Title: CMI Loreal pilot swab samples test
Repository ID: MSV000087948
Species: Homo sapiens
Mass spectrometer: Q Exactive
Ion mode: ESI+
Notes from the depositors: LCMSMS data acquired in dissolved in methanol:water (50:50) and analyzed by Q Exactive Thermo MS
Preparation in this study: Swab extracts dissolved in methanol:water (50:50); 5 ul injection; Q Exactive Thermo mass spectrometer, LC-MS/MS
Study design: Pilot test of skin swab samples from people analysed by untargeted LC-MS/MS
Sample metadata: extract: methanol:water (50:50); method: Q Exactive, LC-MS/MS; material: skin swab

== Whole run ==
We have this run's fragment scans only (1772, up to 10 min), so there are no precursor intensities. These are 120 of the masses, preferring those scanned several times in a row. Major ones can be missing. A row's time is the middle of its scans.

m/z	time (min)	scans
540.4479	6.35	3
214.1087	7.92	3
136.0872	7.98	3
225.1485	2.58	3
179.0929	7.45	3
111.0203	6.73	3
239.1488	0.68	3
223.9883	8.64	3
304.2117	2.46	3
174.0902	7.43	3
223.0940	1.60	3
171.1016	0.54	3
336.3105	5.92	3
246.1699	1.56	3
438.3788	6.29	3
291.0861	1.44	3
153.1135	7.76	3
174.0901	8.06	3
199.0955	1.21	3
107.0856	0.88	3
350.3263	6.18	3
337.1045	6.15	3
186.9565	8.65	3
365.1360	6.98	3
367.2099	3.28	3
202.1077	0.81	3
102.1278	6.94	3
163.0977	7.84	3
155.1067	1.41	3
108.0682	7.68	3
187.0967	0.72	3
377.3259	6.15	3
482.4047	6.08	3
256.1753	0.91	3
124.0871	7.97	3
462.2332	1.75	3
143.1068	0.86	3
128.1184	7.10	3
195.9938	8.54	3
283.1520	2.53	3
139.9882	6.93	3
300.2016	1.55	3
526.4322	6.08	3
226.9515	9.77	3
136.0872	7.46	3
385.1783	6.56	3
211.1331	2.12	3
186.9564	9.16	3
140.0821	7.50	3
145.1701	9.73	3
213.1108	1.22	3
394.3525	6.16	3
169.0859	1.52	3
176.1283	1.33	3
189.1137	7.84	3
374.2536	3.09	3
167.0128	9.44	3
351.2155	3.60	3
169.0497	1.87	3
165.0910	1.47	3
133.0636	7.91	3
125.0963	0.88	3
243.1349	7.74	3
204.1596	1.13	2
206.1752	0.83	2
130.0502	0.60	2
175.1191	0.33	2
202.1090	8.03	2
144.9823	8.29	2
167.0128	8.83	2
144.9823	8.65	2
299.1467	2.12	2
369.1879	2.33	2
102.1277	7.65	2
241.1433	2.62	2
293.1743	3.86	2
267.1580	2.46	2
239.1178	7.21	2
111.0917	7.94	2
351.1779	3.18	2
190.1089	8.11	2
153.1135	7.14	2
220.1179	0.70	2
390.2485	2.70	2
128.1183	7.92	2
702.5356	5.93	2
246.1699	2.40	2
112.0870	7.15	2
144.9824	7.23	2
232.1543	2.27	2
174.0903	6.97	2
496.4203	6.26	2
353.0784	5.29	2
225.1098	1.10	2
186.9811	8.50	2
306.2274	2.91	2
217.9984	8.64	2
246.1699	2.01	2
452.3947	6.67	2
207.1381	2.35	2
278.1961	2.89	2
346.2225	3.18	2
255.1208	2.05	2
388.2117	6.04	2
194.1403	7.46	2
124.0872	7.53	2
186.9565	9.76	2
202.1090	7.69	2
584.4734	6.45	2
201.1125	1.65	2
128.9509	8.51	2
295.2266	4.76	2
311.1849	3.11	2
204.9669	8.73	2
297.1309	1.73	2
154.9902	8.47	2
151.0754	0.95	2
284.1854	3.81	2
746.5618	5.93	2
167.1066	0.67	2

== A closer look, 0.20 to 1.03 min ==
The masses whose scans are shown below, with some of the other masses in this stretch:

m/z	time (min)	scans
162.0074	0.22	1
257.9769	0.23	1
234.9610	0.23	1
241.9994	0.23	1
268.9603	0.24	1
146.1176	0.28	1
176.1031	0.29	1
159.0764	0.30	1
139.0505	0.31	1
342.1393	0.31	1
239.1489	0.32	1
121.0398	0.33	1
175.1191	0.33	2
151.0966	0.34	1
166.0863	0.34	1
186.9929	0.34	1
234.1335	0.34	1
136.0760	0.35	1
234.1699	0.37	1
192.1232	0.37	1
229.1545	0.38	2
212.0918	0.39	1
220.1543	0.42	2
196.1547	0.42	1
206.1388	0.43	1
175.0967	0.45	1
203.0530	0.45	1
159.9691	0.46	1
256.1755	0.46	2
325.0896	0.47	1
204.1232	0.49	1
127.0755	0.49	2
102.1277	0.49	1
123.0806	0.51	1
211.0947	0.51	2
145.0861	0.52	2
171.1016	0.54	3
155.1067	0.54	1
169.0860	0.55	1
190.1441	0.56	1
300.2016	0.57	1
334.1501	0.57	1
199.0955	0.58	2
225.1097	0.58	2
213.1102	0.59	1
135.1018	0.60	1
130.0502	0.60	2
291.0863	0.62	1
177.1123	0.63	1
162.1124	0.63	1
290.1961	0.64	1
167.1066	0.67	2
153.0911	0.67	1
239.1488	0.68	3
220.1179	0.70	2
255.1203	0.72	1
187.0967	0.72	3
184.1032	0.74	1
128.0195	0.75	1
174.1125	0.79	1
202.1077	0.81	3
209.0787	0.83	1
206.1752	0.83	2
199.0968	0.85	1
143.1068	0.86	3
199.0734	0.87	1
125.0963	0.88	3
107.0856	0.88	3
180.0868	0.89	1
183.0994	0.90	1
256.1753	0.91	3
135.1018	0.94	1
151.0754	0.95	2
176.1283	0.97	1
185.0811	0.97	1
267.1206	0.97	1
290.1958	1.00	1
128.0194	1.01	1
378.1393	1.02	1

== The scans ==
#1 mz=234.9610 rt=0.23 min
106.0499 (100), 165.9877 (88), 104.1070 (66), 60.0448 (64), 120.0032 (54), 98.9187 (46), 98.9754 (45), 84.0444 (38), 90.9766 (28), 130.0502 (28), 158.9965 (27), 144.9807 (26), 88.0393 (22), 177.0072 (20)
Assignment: Formula: undetermined. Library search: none.

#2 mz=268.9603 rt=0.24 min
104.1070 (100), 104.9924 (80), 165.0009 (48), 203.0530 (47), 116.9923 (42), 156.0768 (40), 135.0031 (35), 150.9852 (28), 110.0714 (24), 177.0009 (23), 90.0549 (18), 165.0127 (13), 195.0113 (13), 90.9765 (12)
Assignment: Formula: undetermined. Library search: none.

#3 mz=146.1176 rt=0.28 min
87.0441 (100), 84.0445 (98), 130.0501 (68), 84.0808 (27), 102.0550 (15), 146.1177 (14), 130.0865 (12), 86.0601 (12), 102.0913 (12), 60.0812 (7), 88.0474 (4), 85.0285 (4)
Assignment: The ion is C7H16NO2+.
Assigned peaks: 60.0812 = C3H10N+ (C4H6O2 lost); 84.0445 = C4H6NO+; 84.0808 = C5H10N+ (C2H6O2 lost); 86.0601 = C4H8NO+ (C3H8O lost); 87.0441 = C4H7O2+ (C3H9N lost); 102.0550 = C4H8NO2+ (C3H8 lost); 102.0913 = C5H12NO+ (C2H4O lost); 130.0865 = C6H12NO2+ (CH4 lost); 146.1177 = C7H16NO2+ (precursor)

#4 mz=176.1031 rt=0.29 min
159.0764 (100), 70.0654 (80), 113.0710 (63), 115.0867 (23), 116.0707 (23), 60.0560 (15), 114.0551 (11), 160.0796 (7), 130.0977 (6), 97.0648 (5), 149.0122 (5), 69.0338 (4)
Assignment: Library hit: Citrulline; C6H13N3O3; [M+H]+; NC(=O)NCCCC(N)C(=O)O.
Assigned peaks: 70.0654 = C4H8N+; 113.0710 = C5H9N2O+ (CH5NO2 lost); 114.0551 = C5H8NO2+ (CH6N2O lost); 115.0867 = C5H11N2O+ (CH3NO2 lost); 116.0707 = C5H10NO2+ from *CCCC(N)C(=O)O; 130.0977 = C5H12N3O+ (CH2O2 lost); 159.0764 = C6H11N2O3+ (NH3 lost)

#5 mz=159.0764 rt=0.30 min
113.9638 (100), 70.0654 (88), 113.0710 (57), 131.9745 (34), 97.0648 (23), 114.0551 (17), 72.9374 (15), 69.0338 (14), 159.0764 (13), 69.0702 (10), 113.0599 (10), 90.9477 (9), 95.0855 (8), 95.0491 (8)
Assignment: Comes out with scan 4, and the two masses fit one molecule, C6H13N3O3, as [M+H]+ there and [M+H-NH3]+ here. That would make the ion C6H11N2O3+.
Assigned peaks: 69.0338 = C4H5O+ (C2H6N2O2 lost); 69.0702 = C5H9+ (CH2N2O3 lost); 70.0654 = C4H8N+ (C2H3NO3 lost); 113.0710 = C5H9N2O+ (CH2O2 lost); 114.0551 = C5H8NO2+ (CH3NO lost); 159.0764 = C6H11N2O3+ (precursor)

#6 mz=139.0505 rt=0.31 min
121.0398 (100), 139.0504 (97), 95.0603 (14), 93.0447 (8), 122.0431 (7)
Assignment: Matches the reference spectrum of Urocanic acid. Formula C6H6N2O2, ion [M+H]+, structure O=C(O)C=Cc1c[nH]cn1.
Assigned peaks: 93.0447 = C5H5N2+ (CH2O2 lost); 95.0603 = C5H7N2+ (CO2 lost); 121.0398 = C6H5N2O+ (H2O lost); 139.0504 = C6H7N2O2+ (precursor)

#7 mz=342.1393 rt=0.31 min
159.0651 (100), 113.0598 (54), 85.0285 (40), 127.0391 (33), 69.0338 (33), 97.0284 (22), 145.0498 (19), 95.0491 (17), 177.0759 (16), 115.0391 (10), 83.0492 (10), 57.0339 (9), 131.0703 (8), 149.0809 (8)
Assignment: Ion C12H24NO10+, likely [M+NH4]+ of C12H20O10; structure open.
Assigned peaks: 57.0339 = C3H5O+; 69.0338 = C4H5O+; 83.0492 = C5H7O+; 85.0285 = C4H5O2+; 95.0491 = C6H7O+; 97.0284 = C5H5O2+; 113.0598 = C6H9O2+; 115.0391 = C5H7O3+; 127.0391 = C6H7O3+; 131.0703 = C6H11O3+; 145.0498 = C6H9O4+; 149.0809 = C6H13O4+; 159.0651 = C7H11O4+; 177.0759 = C7H13O5+

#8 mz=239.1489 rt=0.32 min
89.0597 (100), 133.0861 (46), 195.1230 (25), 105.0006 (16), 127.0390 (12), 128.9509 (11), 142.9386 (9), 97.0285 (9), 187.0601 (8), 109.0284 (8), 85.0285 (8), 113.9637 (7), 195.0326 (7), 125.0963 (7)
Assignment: Ion C10H23O6+, likely [M+H]+ of C10H22O6; structure open.
Chance of each structure for C10H22O6 [M+H]+: pentaethylene glycol, OCCOCCOCCOCCOCCO 41%; none of these 59%
Assigned peaks: 85.0285 = C4H5O2+; 89.0597 = C4H9O2+; 97.0285 = C5H5O2+; 109.0284 = C6H5O2+; 125.0963 = C8H13O+; 127.0390 = C6H7O3+; 133.0861 = C6H13O3+; 195.1230 = C8H19O5+ (C2H4O lost)

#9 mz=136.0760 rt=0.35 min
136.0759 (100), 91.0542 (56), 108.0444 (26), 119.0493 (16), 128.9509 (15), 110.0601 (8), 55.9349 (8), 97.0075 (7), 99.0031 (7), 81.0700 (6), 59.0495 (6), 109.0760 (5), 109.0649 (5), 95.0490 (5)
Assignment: The ion is C8H10NO+.
Assigned peaks: 59.0495 = C3H7O+ (C5H3N lost); 81.0700 = C6H9+ (C2HNO lost); 91.0542 = C7H7+ (CH3NO lost); 95.0490 = C6H7O+ (C2H3N lost); 108.0444 = C6H6NO+ (C2H4 lost); 109.0649 = C7H9O+ (HCN lost); 110.0601 = C6H8NO+ (C2H2 lost); 119.0493 = C8H7O+ (NH3 lost); 136.0759 = C8H10NO+ (precursor)

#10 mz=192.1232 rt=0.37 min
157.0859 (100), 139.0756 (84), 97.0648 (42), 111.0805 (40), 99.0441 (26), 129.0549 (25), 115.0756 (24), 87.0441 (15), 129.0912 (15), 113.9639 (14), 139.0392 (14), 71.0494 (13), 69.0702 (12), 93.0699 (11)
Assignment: Ion C8H18NO4+, likely [M+NH4]+ of C8H14O4; structure open.
Chance of each structure for C8H14O4 [M+NH4]+: Suberic acid, O=C(O)CCCCCCC(=O)O 34%; none of these 66%
Assigned peaks: 69.0702 = C5H9+; 71.0494 = C4H7O+; 87.0441 = C4H7O2+; 93.0699 = C7H9+; 97.0648 = C6H9O+; 99.0441 = C5H7O2+; 111.0805 = C7H11O+; 115.0756 = C6H11O2+ (C2H7NO2 lost); 129.0549 = C6H9O3+; 129.0912 = C7H13O2+ (CH5NO2 lost); 139.0756 = C8H11O2+ (2 H2O + NH3 lost); 157.0859 = C8H13O3+ (H2O + NH3 lost)

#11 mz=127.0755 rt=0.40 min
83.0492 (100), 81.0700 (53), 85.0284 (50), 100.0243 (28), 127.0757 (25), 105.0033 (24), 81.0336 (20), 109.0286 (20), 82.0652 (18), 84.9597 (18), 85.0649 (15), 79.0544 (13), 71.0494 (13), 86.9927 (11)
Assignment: The ion is C7H11O2+.
Assigned peaks: 71.0494 = C4H7O+ (C3H4O lost); 79.0544 = C6H7+ (CH4O2 lost); 81.0336 = C5H5O+ (C2H6O lost); 81.0700 = C6H9+ (CH2O2 lost); 83.0492 = C5H7O+ (C2H4O lost); 85.0284 = C4H5O2+ (C3H6 lost); 85.0649 = C5H9O+ (C2H2O lost); 127.0757 = C7H11O2+ (precursor)

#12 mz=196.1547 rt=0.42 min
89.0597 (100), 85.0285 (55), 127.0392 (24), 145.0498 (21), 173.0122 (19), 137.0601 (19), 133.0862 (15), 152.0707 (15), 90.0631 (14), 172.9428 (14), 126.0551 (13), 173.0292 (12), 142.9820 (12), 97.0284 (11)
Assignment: Formula: undetermined. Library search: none.

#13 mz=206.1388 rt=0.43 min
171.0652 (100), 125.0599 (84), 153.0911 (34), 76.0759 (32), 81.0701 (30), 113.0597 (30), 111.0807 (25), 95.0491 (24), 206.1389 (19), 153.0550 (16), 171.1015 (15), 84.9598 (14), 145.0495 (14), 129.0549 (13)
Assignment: The ion is C9H20NO4+.
Assigned peaks: 76.0759 = C3H10NO+; 81.0701 = C6H9+; 95.0491 = C6H7O+; 111.0807 = C7H11O+; 113.0597 = C6H9O2+; 125.0599 = C7H9O2+; 129.0549 = C6H9O3+; 153.0911 = C9H13O2+ (2 H2O + NH3 lost); 171.1015 = C9H15O3+ (H2O + NH3 lost); 206.1389 = C9H20NO4+ (precursor)

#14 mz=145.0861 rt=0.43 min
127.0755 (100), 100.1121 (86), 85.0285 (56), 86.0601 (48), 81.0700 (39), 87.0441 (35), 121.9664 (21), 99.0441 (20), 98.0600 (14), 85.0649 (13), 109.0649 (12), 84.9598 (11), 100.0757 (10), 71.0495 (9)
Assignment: Ion C7H13O3+, likely [M+H]+ of C7H12O3; structure open.
Assigned peaks: 71.0495 = C4H7O+ (C3H6O2 lost); 81.0700 = C6H9+ (CH2O2 + H2O lost); 85.0285 = C4H5O2+ (C3H8O lost); 85.0649 = C5H9O+ (C2H4O2 lost); 87.0441 = C4H7O2+ (C3H6O lost); 99.0441 = C5H7O2+ (C2H6O lost); 109.0649 = C7H9O+ (2 H2O lost); 127.0755 = C7H11O2+ (H2O lost)

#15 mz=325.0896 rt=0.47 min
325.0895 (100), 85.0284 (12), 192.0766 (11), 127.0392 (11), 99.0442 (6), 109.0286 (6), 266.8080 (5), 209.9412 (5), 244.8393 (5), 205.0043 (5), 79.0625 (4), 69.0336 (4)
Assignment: Ion C13H18NaO8+, likely [M+Na]+ of C13H18O8; structure open. This ion alone may not settle the call.
Assigned peaks: 69.0336 = C4H5O+; 85.0284 = C4H5O2+; 99.0442 = C5H7O2+; 109.0286 = C6H5O2+; 127.0392 = C6H7O3+; 325.0895 = C13H18NaO8+ (precursor)

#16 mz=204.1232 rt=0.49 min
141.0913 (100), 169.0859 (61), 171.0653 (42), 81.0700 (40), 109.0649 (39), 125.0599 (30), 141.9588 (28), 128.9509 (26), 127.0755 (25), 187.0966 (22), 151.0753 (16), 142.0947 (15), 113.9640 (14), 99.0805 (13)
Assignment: Ion C9H18NO4+, likely [M+NH4]+ of C9H14O4; structure open.
Assigned peaks: 81.0700 = C6H9+; 99.0805 = C6H11O+; 109.0649 = C7H9O+; 125.0599 = C7H9O2+; 127.0755 = C7H11O2+ (C2H7NO2 lost); 141.0913 = C8H13O2+ (CH5NO2 lost); 151.0753 = C9H11O2+ (2 H2O + NH3 lost); 169.0859 = C9H13O3+ (H2O + NH3 lost); 187.0966 = C9H15O4+ (NH3 lost)

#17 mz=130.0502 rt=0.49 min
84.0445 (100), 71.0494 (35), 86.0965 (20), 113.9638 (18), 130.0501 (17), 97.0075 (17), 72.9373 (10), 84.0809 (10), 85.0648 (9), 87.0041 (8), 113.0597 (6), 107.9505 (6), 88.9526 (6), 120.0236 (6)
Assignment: The ion is C5H8NO3+.
Chance of each structure: 4-hydroxy-2,3-dihydro-1H-pyrrole-2-carboxylic acid, O=C(O)C1CC(O)=CN1 as [M+H]+ 4%; Pyroglutamic acid, O=C1CCC(C(=O)O)N1 as [M+H]+ 4%; glutamic acid, NC(CCC(=O)O)C(=O)O as [M+H-H2O]+ 3%; none of these 89%
Assigned peaks: 71.0494 = C4H7O+ (CHNO2 lost); 84.0445 = C4H6NO+ (CH2O2 lost); 130.0501 = C5H8NO3+ (precursor)

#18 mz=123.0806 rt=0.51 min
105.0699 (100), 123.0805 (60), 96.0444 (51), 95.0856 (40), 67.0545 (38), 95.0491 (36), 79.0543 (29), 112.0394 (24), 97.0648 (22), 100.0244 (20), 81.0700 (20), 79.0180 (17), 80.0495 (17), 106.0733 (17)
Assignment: The ion is C8H11O+.
Assigned peaks: 67.0545 = C5H7+ (C3H4O lost); 79.0180 = C5H3O+ (C3H8 lost); 79.0543 = C6H7+ (C2H4O lost); 81.0700 = C6H9+ (C2H2O lost); 95.0491 = C6H7O+ (C2H4 lost); 95.0856 = C7H11+ (CO lost); 97.0648 = C6H9O+ (C2H2 lost); 105.0699 = C8H9+ (H2O lost); 123.0805 = C8H11O+ (precursor)

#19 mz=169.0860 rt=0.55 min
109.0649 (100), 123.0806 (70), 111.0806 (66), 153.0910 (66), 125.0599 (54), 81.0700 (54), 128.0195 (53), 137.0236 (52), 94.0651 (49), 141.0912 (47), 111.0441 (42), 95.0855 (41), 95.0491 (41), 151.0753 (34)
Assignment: Appears at about the same time as scan 16, and together they fit one molecule, C9H14O4, as [M+NH4]+ there and [M+H-H2O]+ here. So this ion is probably C9H13O3+.
Assigned peaks: 81.0700 = C6H9+ (C3H4O3 lost); 95.0491 = C6H7O+ (C3H6O2 lost); 95.0855 = C7H11+ (C2H2O3 lost); 109.0649 = C7H9O+ (C2H4O2 lost); 111.0441 = C6H7O2+ (C3H6O lost); 111.0806 = C7H11O+ (C2H2O2 lost); 123.0806 = C8H11O+ (CH2O2 lost); 125.0599 = C7H9O2+ (C2H4O lost); 141.0912 = C8H13O2+ (CO lost); 151.0753 = C9H11O2+ (H2O lost)

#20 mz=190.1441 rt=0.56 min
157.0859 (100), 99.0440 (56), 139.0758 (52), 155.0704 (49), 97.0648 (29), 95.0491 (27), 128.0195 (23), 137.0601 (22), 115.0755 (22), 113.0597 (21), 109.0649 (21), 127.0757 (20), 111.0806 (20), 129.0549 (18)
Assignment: Fragments with one fitting formula: 115.0755 C6H11O2+. Candidate ion formulas, none certain: C9H20NO3+, score 0.09. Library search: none.

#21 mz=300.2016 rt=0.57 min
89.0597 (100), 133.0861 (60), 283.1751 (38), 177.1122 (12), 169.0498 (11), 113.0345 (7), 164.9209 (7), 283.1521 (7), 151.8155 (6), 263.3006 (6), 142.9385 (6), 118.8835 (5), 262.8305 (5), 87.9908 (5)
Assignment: Likely Hexaethylene glycol, OCCOCCOCCOCCOCCOCCO (C12H26O7, [M+NH4]+). A better scan would help confirm this.
Chance of each structure for C12H26O7 [M+NH4]+: Hexaethylene glycol, OCCOCCOCCOCCOCCOCCO 88%; none of these 12%
Assigned peaks: 89.0597 = C4H9O2+ from *CCOCCO; 133.0861 = C6H13O3+ from *CCOCCOCCO; 283.1751 = C12H27O7+ (NH3 lost)

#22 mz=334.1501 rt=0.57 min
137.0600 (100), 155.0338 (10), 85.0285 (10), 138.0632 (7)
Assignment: Likely 2-Hydroxy-4-(2-hydroxyethyl)phenyl-beta-D-glucopyranoside, OCCc1ccc(OC2OC(CO)C(O)C(O)C2O)c(O)c1 or a close isomer (C14H20O8, [M+NH4]+).
Chance of each structure for C14H20O8 [M+NH4]+: 2-Hydroxy-4-(2-hydroxyethyl)phenyl-beta-D-glucopyranoside, OCCc1ccc(OC2OC(CO)C(O)C(O)C2O)c(O)c1 11%; Hydroxytyrosol 1-O-glucoside, OCC1OC(OCCc2ccc(O)c(O)c2)C(O)C(O)C1O 8%; Cimidahurinine, OCCc1ccc(O)c(OC2OC(CO)C(O)C(O)C2O)c1 5%; none of these 76%
Assigned peaks: 85.0285 = C4H5O2+; 137.0600 = C8H9O2+; 155.0338 = C7H7O4+

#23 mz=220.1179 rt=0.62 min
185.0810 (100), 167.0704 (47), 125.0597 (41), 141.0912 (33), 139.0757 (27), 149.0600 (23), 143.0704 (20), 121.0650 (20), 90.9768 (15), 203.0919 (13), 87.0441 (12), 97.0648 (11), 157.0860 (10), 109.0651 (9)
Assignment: The ion is C9H18NO5+.
Assigned peaks: 87.0441 = C4H7O2+; 97.0648 = C6H9O+; 109.0651 = C7H9O+; 121.0650 = C8H9O+; 125.0597 = C7H9O2+; 139.0757 = C8H11O2+; 141.0912 = C8H13O2+ (CH5NO3 lost); 143.0704 = C7H11O3+ (C2H7NO2 lost); 149.0600 = C9H9O2+; 157.0860 = C8H13O3+ (CH5NO2 lost); 167.0704 = C9H11O3+ (2 H2O + NH3 lost); 185.0810 = C9H13O4+ (H2O + NH3 lost); 203.0919 = C9H15O5+ (NH3 lost)

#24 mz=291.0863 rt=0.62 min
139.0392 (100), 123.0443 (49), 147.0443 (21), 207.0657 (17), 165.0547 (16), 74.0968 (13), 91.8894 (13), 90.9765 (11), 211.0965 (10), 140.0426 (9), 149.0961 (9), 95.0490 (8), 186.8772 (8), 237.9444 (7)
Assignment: The ion is C15H15O6+. Class: Flavonoids.
Assigned peaks: 95.0490 = C6H7O+; 123.0443 = C7H7O2+; 139.0392 = C7H7O3+; 147.0443 = C9H7O2+; 165.0547 = C9H9O3+; 207.0657 = C11H11O4+ (C4H4O2 lost)

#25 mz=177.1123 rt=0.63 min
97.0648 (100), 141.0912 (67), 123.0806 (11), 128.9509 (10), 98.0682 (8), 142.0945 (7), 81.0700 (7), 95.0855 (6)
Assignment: Ion C8H17O4+, likely [M+H]+ of C8H16O4; structure open.
Chance of each structure for C8H16O4 [M+H]+: CC(O)C1(O)CCC(O)OC1C (in silico) 18%; 2,3-Dihydropyrenophorolic acid, CC(O)CCC(O)CCC(=O)O 4%; none of these 78%
Assigned peaks: 81.0700 = C6H9+; 95.0855 = C7H11+; 97.0648 = C6H9O+; 123.0806 = C8H11O+ (3 H2O lost); 141.0912 = C8H13O2+ (2 H2O lost)

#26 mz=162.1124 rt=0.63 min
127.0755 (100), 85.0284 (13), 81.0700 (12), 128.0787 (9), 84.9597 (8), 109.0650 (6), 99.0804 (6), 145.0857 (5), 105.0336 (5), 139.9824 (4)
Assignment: Ion C7H16NO3+, likely [M+NH4]+ of C7H12O3; structure open.
Assigned peaks: 81.0700 = C6H9+; 85.0284 = C4H5O2+; 99.0804 = C6H11O+ (CH5NO2 lost); 109.0650 = C7H9O+ (2 H2O + NH3 lost); 127.0755 = C7H11O2+ (H2O + NH3 lost); 145.0857 = C7H13O3+ (NH3 lost)

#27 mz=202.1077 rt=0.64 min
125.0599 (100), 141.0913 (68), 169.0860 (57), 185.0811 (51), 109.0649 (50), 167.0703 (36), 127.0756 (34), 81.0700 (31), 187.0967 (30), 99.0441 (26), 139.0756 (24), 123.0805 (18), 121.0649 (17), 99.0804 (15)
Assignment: The ion is C9H16NO4+.
Assigned peaks: 81.0700 = C6H9+; 99.0441 = C5H7O2+; 99.0804 = C6H11O+; 109.0649 = C7H9O+ (C2H7NO3 lost); 121.0649 = C8H9O+; 123.0805 = C8H11O+ (CH5NO3 lost); 125.0599 = C7H9O2+ (C2H7NO2 lost); 127.0756 = C7H11O2+ (C2H5NO2 lost); 139.0756 = C8H11O2+ (CH5NO2 lost); 141.0913 = C8H13O2+ (CH3NO2 lost); 167.0703 = C9H11O3+ (H2O + NH3 lost); 185.0811 = C9H13O4+ (NH3 lost)

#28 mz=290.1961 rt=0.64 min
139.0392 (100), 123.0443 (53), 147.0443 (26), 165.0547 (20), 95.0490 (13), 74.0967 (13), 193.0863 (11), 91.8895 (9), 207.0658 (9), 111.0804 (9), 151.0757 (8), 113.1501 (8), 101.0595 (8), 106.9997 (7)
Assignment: Fragments with one fitting formula: 111.0804 C7H11O+, 101.0595 C5H9O2+, 74.0967 C4H12N+. Formula: undetermined. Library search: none.

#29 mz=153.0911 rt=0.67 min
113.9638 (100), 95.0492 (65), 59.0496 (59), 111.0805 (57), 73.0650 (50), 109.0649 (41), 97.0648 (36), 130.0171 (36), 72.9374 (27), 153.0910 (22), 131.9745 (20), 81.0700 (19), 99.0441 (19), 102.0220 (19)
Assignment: Ion C9H13O2+, likely [M+H]+ of C9H12O2; structure open.
Assigned peaks: 59.0496 = C3H7O+ (C6H6O lost); 73.0650 = C4H9O+ (C5H4O lost); 81.0700 = C6H9+ (C3H4O2 lost); 95.0492 = C6H7O+ (C3H6O lost); 97.0648 = C6H9O+ (C3H4O lost); 99.0441 = C5H7O2+ (C4H6 lost); 109.0649 = C7H9O+ (C2H4O lost); 111.0805 = C7H11O+ (C2H2O lost); 153.0910 = C9H13O2+ (precursor)

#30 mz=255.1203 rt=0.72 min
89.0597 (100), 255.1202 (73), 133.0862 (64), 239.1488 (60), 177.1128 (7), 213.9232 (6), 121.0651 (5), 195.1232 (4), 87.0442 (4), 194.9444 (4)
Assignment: Fragments with one fitting formula: 133.0862 C6H13O3+, 89.0597 C4H9O2+. Formula: undetermined. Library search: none.

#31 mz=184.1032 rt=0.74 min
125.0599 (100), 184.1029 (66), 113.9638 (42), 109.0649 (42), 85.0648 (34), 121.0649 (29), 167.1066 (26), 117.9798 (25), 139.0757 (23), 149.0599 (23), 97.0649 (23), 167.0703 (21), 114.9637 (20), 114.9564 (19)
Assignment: Formula: undetermined. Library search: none.

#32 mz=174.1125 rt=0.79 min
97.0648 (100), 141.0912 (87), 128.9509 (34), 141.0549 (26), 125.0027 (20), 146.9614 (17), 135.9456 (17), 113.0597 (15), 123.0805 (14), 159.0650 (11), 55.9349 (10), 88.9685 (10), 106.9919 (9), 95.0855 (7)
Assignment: The ion is C8H16NO3+. A better scan would help confirm this.

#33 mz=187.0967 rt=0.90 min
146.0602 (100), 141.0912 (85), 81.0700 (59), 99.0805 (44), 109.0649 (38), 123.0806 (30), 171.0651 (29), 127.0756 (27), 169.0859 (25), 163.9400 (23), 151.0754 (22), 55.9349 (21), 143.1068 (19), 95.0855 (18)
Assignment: Ion C9H15O4+, likely [M+H]+ of C9H14O4; structure open.
Assigned peaks: 81.0700 = C6H9+; 95.0855 = C7H11+ (C2H4O4 lost); 99.0805 = C6H11O+ (C3H4O3 lost); 109.0649 = C7H9O+ (C2H6O3 lost); 123.0806 = C8H11O+ (CH2O2 + H2O lost); 127.0756 = C7H11O2+ (C2H4O2 lost); 141.0912 = C8H13O2+ (CH2O2 lost); 143.1068 = C8H15O2+ (CO2 lost); 151.0754 = C9H11O2+ (2 H2O lost); 169.0859 = C9H13O3+ (H2O lost); 171.0651 = C8H11O4+ (CH4 lost)

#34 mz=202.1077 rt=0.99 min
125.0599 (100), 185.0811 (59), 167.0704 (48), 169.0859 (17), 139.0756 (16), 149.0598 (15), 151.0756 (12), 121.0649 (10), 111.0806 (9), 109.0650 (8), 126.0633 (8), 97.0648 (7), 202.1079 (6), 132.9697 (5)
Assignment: The ion is C9H16NO4+.
Assigned peaks: 97.0648 = C6H9O+; 109.0650 = C7H9O+ (C2H7NO3 lost); 111.0806 = C7H11O+ (C2H5NO3 lost); 121.0649 = C8H9O+; 125.0599 = C7H9O2+ (C2H7NO2 lost); 139.0756 = C8H11O2+ (CH5NO2 lost); 149.0598 = C9H9O2+ (2 H2O + NH3 lost); 167.0704 = C9H11O3+ (H2O + NH3 lost); 185.0811 = C9H13O4+ (NH3 lost); 202.1079 = C9H16NO4+ (precursor)

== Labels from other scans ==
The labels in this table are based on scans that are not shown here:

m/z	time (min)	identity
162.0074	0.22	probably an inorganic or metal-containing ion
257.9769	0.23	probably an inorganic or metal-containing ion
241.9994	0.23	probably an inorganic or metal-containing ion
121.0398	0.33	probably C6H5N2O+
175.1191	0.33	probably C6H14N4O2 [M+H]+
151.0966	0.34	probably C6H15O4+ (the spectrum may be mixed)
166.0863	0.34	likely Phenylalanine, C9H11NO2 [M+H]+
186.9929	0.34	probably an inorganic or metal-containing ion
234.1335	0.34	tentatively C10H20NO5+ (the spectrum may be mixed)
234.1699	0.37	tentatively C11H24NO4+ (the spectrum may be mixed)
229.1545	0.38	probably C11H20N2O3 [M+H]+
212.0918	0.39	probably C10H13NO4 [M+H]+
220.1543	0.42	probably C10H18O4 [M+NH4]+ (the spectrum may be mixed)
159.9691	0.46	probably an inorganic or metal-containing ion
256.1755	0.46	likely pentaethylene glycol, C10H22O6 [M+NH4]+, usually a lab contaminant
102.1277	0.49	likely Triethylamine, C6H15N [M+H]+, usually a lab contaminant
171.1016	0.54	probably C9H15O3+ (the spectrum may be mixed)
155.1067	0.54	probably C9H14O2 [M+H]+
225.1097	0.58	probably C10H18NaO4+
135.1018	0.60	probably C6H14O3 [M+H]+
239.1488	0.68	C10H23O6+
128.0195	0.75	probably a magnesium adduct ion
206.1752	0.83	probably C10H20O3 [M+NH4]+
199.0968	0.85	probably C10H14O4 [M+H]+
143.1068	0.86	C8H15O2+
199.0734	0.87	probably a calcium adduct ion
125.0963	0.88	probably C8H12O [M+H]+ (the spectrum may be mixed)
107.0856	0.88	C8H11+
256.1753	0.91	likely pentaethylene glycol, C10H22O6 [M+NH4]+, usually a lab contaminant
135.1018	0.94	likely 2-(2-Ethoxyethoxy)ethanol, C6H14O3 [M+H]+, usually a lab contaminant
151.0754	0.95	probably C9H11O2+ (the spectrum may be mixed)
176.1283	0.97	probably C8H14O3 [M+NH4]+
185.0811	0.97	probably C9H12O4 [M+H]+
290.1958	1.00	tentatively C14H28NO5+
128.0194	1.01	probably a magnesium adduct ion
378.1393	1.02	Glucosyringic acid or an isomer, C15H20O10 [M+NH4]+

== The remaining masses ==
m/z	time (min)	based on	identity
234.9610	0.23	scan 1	not assigned
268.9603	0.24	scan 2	not assigned
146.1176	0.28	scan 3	C7H16NO2+
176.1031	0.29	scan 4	putatively Citrulline, C6H13N3O3 [M+H]+
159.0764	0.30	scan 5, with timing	probably [M+H-NH3]+ of the molecule that gives 176.1031 (putatively Citrulline)
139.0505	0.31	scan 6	putatively Urocanic acid, C6H6N2O2 [M+H]+
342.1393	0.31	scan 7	probably C12H20O10 [M+NH4]+
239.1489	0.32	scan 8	probably C10H22O6 [M+H]+
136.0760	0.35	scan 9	C8H10NO+
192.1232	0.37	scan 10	probably C8H14O4 [M+NH4]+
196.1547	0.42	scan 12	not assigned
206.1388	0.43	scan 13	C9H20NO4+
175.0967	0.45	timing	probably [M+H]+ of the molecule that gives 192.1232 (C8H14O4)
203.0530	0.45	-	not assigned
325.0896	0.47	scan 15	probably C13H18O8 [M+Na]+
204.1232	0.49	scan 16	probably C9H14O4 [M+NH4]+
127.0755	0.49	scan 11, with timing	probably [M+H-H2O]+ of the molecule that gives 145.0861 (C7H12O3)
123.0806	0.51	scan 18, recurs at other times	C8H11O+ (perhaps background, or a peak's tail)
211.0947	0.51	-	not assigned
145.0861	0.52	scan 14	probably C7H12O3 [M+H]+
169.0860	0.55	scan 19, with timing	probably [M+H-H2O]+ of the molecule that gives 204.1232 (C9H14O4)
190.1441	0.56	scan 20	not assigned
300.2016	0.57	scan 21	likely Hexaethylene glycol, C12H26O7 [M+NH4]+, usually a lab contaminant
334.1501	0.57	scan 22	likely 2-Hydroxy-4-(2-hydroxyethyl)phenyl-beta-D-glucopyranoside or an isomer, C14H20O8 [M+NH4]+
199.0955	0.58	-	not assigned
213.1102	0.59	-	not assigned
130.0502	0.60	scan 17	C5H8NO3+
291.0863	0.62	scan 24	C15H15O6+
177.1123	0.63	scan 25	probably C8H16O4 [M+H]+
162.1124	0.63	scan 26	probably C7H12O3 [M+NH4]+
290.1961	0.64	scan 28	not assigned
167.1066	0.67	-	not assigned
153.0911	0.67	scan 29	probably C9H12O2 [M+H]+
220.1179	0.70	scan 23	C9H18NO5+
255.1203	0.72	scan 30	not assigned
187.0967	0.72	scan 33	probably C9H14O4 [M+H]+
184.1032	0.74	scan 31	not assigned
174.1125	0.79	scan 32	probably C8H16NO3+
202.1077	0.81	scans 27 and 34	C9H16NO4+
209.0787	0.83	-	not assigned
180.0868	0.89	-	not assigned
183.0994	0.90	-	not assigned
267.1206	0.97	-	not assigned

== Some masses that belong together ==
- At 0.29 min, 2 masses probably come from one molecule, putatively Citrulline (C6H13N3O3): 176.1031 [M+H]+ and 159.0764 [M+H-NH3]+.
- At 0.37 min, 2 masses probably come from one molecule, C8H14O4: 192.1232 [M+NH4]+ and 175.0967 [M+H]+.
- At 0.49 min, 2 masses probably come from one molecule, C9H14O4: 204.1232 [M+NH4]+ and 169.0860 [M+H-H2O]+.
- At 0.52 min, 2 masses probably come from one molecule, C7H12O3: 145.0861 [M+H]+ and 127.0755 [M+H-H2O]+.